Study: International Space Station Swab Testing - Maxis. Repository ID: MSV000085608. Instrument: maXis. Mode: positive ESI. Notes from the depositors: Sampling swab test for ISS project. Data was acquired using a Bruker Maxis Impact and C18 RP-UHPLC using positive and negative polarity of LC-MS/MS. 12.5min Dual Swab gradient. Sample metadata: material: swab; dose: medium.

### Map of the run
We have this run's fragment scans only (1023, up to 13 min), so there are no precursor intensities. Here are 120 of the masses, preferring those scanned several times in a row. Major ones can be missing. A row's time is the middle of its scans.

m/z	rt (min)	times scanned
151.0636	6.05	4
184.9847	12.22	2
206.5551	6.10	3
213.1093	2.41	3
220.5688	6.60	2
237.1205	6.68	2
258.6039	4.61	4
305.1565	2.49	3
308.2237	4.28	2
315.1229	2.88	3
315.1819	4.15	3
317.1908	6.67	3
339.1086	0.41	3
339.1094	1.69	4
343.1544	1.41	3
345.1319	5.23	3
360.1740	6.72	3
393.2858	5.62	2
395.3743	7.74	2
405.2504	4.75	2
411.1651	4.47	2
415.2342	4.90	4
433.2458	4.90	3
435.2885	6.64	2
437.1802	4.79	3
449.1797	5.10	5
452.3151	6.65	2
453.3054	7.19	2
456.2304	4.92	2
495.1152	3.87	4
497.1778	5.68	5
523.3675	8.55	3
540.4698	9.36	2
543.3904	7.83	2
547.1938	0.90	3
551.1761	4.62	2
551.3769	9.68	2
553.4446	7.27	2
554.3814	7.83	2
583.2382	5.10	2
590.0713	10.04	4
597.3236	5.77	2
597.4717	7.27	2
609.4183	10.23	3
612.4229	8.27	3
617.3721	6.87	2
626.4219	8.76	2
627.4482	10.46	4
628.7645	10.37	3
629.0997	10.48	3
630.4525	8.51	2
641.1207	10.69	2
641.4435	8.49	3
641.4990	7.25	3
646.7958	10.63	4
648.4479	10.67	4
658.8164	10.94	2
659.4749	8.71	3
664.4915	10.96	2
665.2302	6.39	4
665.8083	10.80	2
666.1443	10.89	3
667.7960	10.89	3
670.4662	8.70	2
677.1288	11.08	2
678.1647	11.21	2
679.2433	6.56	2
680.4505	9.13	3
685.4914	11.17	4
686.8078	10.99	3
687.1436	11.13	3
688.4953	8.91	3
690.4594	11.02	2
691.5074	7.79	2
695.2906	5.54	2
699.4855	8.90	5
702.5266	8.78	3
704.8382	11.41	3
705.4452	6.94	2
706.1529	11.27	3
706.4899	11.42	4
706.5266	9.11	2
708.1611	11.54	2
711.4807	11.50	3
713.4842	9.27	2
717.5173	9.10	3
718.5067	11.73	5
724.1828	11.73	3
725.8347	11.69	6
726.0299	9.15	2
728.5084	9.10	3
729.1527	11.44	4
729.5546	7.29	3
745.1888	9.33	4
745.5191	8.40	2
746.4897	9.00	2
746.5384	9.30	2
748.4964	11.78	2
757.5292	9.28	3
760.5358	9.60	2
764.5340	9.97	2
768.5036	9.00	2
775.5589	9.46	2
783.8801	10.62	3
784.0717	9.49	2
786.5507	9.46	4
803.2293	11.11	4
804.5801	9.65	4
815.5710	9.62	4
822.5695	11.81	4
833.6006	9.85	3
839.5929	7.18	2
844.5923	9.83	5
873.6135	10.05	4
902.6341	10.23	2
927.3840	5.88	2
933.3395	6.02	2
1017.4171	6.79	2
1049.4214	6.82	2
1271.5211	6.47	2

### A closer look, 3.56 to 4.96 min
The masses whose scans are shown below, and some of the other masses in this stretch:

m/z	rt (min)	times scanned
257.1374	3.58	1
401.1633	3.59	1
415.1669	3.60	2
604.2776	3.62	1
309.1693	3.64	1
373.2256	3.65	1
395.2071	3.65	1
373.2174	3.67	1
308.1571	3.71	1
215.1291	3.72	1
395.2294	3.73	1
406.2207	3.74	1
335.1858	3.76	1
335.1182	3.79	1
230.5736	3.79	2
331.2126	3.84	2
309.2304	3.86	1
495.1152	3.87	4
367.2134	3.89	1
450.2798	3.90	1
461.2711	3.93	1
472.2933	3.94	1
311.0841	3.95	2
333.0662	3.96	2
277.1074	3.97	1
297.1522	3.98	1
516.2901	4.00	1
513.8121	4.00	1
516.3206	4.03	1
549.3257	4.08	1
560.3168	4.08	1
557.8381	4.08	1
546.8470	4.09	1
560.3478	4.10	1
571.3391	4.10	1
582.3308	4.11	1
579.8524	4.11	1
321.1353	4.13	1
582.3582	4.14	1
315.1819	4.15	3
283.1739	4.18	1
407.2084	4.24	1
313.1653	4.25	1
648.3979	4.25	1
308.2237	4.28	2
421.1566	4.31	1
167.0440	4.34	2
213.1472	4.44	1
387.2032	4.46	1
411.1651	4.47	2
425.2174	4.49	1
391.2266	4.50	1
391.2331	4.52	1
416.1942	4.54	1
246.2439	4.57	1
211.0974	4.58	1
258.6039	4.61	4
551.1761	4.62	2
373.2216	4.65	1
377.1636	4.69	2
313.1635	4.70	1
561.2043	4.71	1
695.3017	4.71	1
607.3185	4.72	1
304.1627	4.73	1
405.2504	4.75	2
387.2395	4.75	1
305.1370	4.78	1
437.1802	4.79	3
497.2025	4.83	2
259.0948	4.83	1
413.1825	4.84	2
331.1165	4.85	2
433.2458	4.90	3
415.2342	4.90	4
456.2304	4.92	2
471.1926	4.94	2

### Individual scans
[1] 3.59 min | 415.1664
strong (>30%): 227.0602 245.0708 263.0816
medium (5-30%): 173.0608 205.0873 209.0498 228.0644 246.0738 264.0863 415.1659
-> Tentative formulas, best first: C22H27N2O4S+ 0.12.

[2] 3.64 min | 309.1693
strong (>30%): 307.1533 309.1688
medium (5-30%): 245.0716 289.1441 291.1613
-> Tentative composition C15H26NaO5+. A better scan would help confirm this.

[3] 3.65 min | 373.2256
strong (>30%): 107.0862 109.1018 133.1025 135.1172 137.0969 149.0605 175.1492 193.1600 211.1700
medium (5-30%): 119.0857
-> Likely formula C19H32O7 ([M+H]+, ion C19H33O7+). A better scan would help confirm this. (p = 0.82).
Structure candidates for C19H32O7 [M+H]+, most likely first: CC1=CC(=O)CC(C)(C)C1CCC(C)OC1OC(CO)C(O)C(O)C1O (0.10); something else (0.90)
Annotated peaks: 107.0862 C8H11+; 109.1018 C8H13+; 119.0857 C9H11+; 133.1025 C10H13+; 135.1172 C10H15+; 137.0969 C9H13O+; 149.0605 C9H9O2+; 175.1492 C13H19+; 193.1600 C13H21O+; 211.1700 C13H23O2+

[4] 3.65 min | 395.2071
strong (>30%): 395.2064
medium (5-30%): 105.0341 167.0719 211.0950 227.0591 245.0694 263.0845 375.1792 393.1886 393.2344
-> Appears at about the same time as scan 3, and the two masses fit one molecule, C19H32O7, as [M+H]+ there and [M+Na]+ here. That would make the ion C19H32NaO7+.

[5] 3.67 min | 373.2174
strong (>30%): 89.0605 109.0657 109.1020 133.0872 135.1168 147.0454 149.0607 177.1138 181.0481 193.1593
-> By mass alone: 109.1020 C8H13+, 89.0605 C4H9O2+. Often a marker: 89.0605 (polyethylene glycol unit); isomers are possible.

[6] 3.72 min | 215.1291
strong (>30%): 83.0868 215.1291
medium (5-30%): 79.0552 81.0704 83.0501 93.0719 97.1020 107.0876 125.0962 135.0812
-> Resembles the [M+H]+ spectrum of Azelaic acid (O=C(O)CCCCCCCC(=O)O, m/z 189.1121); the precursor differs by +C2H2. Likely C11H18O4, observed as [M+H]+. Most simply C2H2 more (two carbons and a double bond), position undetermined. The scaffold is a hypothesis.
Annotated peaks: 79.0552 C6H7+; 81.0704 C6H9+; 83.0501 C5H7O+; 83.0868 C6H11+; 93.0719 C7H9+; 97.1020 C7H13+; 107.0876 C8H11+; 125.0962 C8H13O+; 135.0812 C9H11O+; 215.1291 precursor

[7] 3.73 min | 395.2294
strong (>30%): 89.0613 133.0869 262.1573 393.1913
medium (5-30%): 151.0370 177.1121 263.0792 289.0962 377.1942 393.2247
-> By mass alone: 89.0613 C4H9O2+. Often a marker: 89.0613 (polyethylene glycol unit); isomers are possible.

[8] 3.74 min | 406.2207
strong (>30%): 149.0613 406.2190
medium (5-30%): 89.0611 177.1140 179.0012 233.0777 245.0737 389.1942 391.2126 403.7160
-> Neutral losses: NH3 to 389.1942. By mass alone: 89.0611 C4H9O2+. Often a marker: 89.0611 (polyethylene glycol unit); isomers are possible.

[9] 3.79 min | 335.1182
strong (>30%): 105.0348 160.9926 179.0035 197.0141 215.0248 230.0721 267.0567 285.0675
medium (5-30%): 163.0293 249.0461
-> Reads as metal adduct ion. (p = 0.66)

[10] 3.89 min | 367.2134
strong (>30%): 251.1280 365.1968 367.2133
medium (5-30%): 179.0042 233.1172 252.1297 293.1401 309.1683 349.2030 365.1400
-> Tentative composition C20H31O6+. (p = 0.64).
Annotated peaks: 233.1172 C14H17O3+; 251.1280 C14H19O4+; 293.1401 C16H21O5+; 309.1683 C17H25O5+; 349.2030 C20H29O5+; 367.2133 precursor

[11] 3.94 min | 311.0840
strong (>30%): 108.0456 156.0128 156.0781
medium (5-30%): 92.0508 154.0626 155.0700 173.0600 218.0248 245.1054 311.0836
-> Tentatively Sulfadimethoxine, COc1cc(NS(=O)(=O)c2ccc(N)cc2)nc(OC)n1 (C12H14N4O4S, [M+H]+). (p = 0.68). Likely class: Benzene and substituted derivatives. A better scan would help confirm this.
Structure candidates for C12H14N4O4S [M+H]+, most likely first: Sulfadimethoxine, COc1cc(NS(=O)(=O)c2ccc(N)cc2)nc(OC)n1 (0.68); sulphamoprine, COc1cc(OC)nc(NS(=O)(=O)c2ccc(N)cc2)n1 (0.08); Sulfadoxine, COc1ncnc(NS(=O)(=O)c2ccc(N)cc2)c1OC (0.04); something else (0.20)
Annotated peaks: 92.0508 C6H6N+; 108.0456 C6H6NO+; 154.0626 C6H8N3O2+; 155.0700 C8H11O3+; 156.0128 C6H6NO2S+; 156.0781 C6H10N3O2+; 218.0248 C6H8N3O4S+; 245.1054 C12H13N4O2+; 311.0836 precursor

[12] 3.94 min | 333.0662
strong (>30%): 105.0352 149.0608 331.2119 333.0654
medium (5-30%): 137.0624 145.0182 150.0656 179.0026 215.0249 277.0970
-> Appears at about the same time as scan 11, and together they fit one molecule, C12H14N4O4S, as [M+H]+ there and [M+Na]+ here. Tentatively Sulfadimethoxine, COc1cc(NS(=O)(=O)c2ccc(N)cc2)nc(OC)n1 (C12H14N4O4S, [M+Na]+). (p = 0.65). Likely class: Benzene and substituted derivatives. Another ion of the same compound would help confirm this.
Annotated peaks: 105.0352 C7H5O+; 149.0608 C9H9O2+; 277.0970 C12H13N4O4+; 333.0654 precursor

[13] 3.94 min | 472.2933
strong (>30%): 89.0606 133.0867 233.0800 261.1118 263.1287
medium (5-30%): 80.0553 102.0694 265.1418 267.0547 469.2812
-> By mass alone: 89.0606 C4H9O2+. Often a marker: 89.0606 (polyethylene glycol unit); isomers are possible.

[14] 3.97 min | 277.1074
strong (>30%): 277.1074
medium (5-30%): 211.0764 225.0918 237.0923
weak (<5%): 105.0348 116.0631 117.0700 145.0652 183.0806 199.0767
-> Tentative composition C15H17O5+. (p = 0.59).
Annotated peaks: 105.0348 C7H5O+; 117.0700 C9H9+; 145.0652 C10H9O+; 183.0806 C13H11O+; 199.0767 C13H11O2+; 211.0764 C14H11O2+; 277.1074 precursor

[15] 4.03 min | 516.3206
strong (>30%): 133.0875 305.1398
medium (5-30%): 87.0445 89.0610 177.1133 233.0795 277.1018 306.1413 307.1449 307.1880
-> By mass alone: 89.0610 C4H9O2+, 87.0445 C4H7O2+. Often a marker: 89.0610 (polyethylene glycol unit); isomers are possible.

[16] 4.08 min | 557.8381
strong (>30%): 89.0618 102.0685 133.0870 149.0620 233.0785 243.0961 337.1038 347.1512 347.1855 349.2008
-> By mass alone: 89.0618 C4H9O2+. Often a marker: 89.0618 (polyethylene glycol unit); isomers are possible.

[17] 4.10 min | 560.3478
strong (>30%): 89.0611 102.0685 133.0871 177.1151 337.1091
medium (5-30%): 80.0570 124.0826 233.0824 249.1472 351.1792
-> By mass alone: 89.0611 C4H9O2+. Often a marker: 89.0611 (polyethylene glycol unit); isomers are possible.

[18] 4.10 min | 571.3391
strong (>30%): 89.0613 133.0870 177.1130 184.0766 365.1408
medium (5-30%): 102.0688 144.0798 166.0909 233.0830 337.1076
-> By mass alone: 89.0613 C4H9O2+. Often a marker: 89.0613 (polyethylene glycol unit); isomers are possible.

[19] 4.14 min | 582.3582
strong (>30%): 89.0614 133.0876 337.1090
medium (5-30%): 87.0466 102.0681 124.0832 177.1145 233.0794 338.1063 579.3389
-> By mass alone: 89.0614 C4H9O2+. Often a marker: 89.0614 (polyethylene glycol unit); isomers are possible.

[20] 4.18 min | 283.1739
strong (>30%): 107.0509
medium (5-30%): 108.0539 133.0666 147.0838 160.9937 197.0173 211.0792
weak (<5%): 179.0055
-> Tentative formulas, best first: C16H27O2S+ 0.15.

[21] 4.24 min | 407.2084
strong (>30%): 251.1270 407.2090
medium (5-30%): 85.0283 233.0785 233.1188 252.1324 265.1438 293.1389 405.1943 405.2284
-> Tentative formulas, best first: C23H27N4O3+ 0.15.

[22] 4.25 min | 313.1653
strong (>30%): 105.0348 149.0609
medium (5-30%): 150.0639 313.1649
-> Tentative formulas, best first: C17H21N4O2+ 0.19.

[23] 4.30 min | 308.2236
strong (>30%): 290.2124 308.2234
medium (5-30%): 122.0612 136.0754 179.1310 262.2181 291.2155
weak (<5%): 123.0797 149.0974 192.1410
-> Likely formula C18H29NO3 ([M+H]+, ion C18H30NO3+). (p = 0.95).
Annotated peaks: 122.0612 C7H8NO+; 123.0797 C8H11O+; 136.0754 C8H10NO+; 149.0974 C10H13O+; 192.1410 C12H18NO+; 262.2181 C17H28NO+; 290.2124 C18H28NO2+; 308.2234 precursor

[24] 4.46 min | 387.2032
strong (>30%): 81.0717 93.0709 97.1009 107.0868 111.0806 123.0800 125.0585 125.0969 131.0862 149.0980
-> Tentative formulas, best first: C20H27N4O4+ 0.24. By mass alone: 107.0868 C8H11+, 97.1009 C7H13+, 93.0709 C7H9+, 81.0717 C6H9+.

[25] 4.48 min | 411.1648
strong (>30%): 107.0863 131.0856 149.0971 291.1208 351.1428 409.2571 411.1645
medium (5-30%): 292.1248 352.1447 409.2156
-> Likely formula C18H28O9 ([M+Na]+, ion C18H28NaO9+). (p = 0.91).
Annotated peaks: 107.0863 C8H11+; 131.0856 C10H11+; 149.0971 C10H13O+; 351.1428 C16H24NaO7+; 411.1645 precursor

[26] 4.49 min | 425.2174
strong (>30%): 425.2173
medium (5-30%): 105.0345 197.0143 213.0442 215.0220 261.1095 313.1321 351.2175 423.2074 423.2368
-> Neutral losses: C2H2O3 to 351.2175.

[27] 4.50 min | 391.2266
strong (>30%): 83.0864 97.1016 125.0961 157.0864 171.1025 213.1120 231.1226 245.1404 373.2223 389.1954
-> Tentative formulas, best first: C19H36O6P+ 0.27. By mass alone: 97.1016 C7H13+, 83.0864 C6H11+.

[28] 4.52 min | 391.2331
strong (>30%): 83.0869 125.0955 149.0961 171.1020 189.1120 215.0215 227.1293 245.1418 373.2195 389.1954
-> Tentative composition C19H35O8+.
Annotated peaks: 83.0869 C6H11+; 125.0955 C8H13O+; 149.0961 C10H13O+; 171.1020 C9H15O3+; 189.1120 C9H17O4+; 227.1293 C12H19O4+; 245.1418 C12H21O5+; 373.2195 C19H33O7+

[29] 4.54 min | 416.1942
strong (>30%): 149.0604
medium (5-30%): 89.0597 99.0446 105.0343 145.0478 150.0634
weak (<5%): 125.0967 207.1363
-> Likely formula C19H26O9 ([M+NH4]+, ion C19H30NO9+). (p = 0.95). Likely class: Benzene and substituted derivatives.
Structure candidates for C19H26O9 [M+NH4]+, most likely first: O=C(O)CCC(=O)OCCOCCOCCOCCOC(=O)c1ccccc1 (in silico) (0.21); something else (0.79)
Annotated peaks: 89.0597 C4H9O2+; 99.0446 C5H7O2+; 105.0343 C7H5O+; 125.0967 C8H13O+; 149.0604 C9H9O2+; 207.1363 C13H19O2+

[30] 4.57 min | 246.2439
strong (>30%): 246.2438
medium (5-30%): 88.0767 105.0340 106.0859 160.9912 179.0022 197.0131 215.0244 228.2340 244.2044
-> The ion is C14H32NO2+. A better scan would help confirm this.

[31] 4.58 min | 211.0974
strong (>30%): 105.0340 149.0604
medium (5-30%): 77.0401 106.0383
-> [M+H]+ of C11H14O4; a weak lead is 2-(2-Hydroxyethoxy)ethyl benzoate, O=C(OCCOCCO)c1ccccc1 or something close to it. (p = 0.52). Likely class: Benzene and substituted derivatives.
Structure candidates for C11H14O4 [M+H]+, most likely first: 2-(2-Hydroxyethoxy)ethyl benzoate, O=C(OCCOCCO)c1ccccc1 (0.44); something else (0.56)
Annotated peaks: 77.0401 C6H5+; 105.0340 C7H5O+; 149.0604 C9H9O2+

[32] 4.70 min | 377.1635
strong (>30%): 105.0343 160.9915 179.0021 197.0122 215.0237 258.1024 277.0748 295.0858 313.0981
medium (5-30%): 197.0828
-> Tentative formulas, best first: C18H25N4O3S+ 0.14.

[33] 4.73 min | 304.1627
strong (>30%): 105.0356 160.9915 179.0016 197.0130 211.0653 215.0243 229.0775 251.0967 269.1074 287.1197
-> Unknown.

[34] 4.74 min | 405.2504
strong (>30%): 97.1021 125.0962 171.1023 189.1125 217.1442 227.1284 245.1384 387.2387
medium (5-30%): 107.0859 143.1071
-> Tentative composition C20H37O8+.
Annotated peaks: 97.1021 C7H13+; 107.0859 C8H11+; 125.0962 C8H13O+; 143.1071 C8H15O2+; 171.1023 C9H15O3+; 189.1125 C9H17O4+; 217.1442 C11H21O4+; 227.1284 C12H19O4+; 245.1384 C12H21O5+; 387.2387 C20H35O7+

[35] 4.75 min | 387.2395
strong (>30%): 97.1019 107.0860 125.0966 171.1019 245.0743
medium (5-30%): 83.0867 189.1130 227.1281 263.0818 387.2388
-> The ion is C20H35O7+. (p = 0.97).
Annotated peaks: 83.0867 C6H11+; 97.1019 C7H13+; 107.0860 C8H11+; 125.0966 C8H13O+; 171.1019 C9H15O3+; 189.1130 C9H17O4+; 227.1281 C12H19O4+; 387.2388 precursor

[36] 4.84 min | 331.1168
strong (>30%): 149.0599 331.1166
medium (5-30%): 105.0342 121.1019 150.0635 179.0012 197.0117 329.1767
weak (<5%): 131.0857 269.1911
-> Likely formula C18H18O6 ([M+H]+, ion C18H19O6+). (p = 0.87). Likely class: Benzene and substituted derivatives. A better scan would help confirm this.
Structure candidates for C18H18O6 [M+H]+, most likely first: O=C(OCCOOCCOC(=O)c1ccccc1)c1ccccc1 (in silico) (0.09); O=C(OCCOCCOC(=O)c1ccccc1O)c1ccccc1 (in silico) (0.03); something else (0.88)
Annotated peaks: 105.0342 C7H5O+; 121.1019 C9H13+; 131.0857 C10H11+; 149.0599 C9H9O2+; 331.1166 precursor

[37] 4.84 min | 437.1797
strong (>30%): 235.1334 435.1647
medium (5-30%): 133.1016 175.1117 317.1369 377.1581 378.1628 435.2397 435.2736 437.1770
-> Likely formula C20H30O9 ([M+Na]+, ion C20H30NaO9+).

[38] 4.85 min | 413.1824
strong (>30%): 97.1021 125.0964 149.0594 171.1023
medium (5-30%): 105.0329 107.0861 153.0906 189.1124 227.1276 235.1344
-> Tentative formulas, best first: C21H25N4O5+ 0.15. By mass alone: 97.1021 C7H13+.

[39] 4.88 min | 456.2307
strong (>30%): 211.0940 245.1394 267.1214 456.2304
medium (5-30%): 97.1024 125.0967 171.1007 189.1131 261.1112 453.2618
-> Tentative formulas, best first: C25H34N3O3S+ 0.13. By mass alone: 97.1024 C7H13+.

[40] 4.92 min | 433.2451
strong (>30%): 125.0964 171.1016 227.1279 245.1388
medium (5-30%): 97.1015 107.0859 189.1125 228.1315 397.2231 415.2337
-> Tentative composition C21H37O9+.
Annotated peaks: 97.1015 C7H13+; 107.0859 C8H11+; 125.0964 C8H13O+; 171.1016 C9H15O3+; 189.1125 C9H17O4+; 227.1279 C12H19O4+; 245.1388 C12H21O5+; 397.2231 C21H33O7+; 415.2337 C21H35O8+

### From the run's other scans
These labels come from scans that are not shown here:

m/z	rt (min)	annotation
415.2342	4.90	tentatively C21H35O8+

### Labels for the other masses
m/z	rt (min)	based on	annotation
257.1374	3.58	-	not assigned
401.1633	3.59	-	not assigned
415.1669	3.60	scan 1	not assigned
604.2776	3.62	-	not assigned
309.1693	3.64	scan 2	tentatively C15H26NaO5+
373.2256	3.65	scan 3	probably C19H32O7 [M+H]+
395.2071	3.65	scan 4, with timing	probably [M+Na]+ of the molecule that gives 373.2256 (C19H32O7)
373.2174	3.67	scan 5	not assigned
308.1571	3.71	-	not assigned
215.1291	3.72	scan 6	probably C11H18O4 [M+H]+
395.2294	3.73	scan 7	not assigned
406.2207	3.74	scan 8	not assigned
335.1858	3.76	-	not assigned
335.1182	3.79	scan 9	probably a metal adduct ion
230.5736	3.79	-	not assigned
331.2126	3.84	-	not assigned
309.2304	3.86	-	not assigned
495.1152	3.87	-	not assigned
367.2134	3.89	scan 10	tentatively C20H31O6+
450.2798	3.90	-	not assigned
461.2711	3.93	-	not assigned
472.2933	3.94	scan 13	not assigned
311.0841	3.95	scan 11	tentatively Sulfadimethoxine, C12H14N4O4S [M+H]+, often an added standard
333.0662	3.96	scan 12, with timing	probably [M+Na]+ of the molecule that gives 311.0841 (tentatively Sulfadimethoxine), often an added standard
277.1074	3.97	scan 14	tentatively C15H17O5+
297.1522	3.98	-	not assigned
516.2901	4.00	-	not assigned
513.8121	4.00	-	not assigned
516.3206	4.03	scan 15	not assigned
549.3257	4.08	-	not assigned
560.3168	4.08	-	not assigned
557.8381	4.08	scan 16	not assigned
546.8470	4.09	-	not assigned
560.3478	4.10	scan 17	not assigned
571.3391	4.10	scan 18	not assigned
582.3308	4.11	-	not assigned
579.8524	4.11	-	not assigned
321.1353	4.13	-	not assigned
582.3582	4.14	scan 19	not assigned
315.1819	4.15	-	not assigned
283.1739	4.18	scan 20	not assigned
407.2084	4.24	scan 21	not assigned
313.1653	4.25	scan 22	not assigned
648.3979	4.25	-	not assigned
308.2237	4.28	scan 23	probably C18H29NO3 [M+H]+
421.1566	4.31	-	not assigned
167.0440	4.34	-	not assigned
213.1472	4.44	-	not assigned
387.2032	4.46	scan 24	not assigned
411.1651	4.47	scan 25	probably C18H28O9 [M+Na]+
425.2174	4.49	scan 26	not assigned
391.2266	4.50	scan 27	not assigned
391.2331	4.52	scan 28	tentatively C19H35O8+
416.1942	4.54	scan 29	probably C19H26O9 [M+NH4]+
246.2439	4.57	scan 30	probably C14H32NO2+
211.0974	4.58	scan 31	tentatively 2-(2-Hydroxyethoxy)ethyl benzoate or an isomer, C11H14O4 [M+H]+, usually a lab contaminant
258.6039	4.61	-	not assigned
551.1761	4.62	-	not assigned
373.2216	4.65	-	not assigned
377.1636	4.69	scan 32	not assigned
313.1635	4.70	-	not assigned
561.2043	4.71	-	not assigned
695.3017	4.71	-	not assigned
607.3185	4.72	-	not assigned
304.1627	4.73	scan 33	not assigned
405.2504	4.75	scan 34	tentatively C20H37O8+
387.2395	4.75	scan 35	C20H35O7+
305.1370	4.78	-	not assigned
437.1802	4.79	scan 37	probably C20H30O9 [M+Na]+
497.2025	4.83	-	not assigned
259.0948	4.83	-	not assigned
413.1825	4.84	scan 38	not assigned
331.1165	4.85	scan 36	probably C18H18O6 [M+H]+
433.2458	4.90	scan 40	tentatively C21H37O9+
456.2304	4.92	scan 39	not assigned
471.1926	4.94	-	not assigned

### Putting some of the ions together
- At 3.65 min, 2 masses probably come from one molecule, C19H32O7: 373.2256 [M+H]+ and 395.2071 [M+Na]+.
- At 3.95 min, 2 masses probably come from one molecule, tentatively Sulfadimethoxine (C12H14N4O4S), often an added standard: 311.0841 [M+H]+ and 333.0662 [M+Na]+.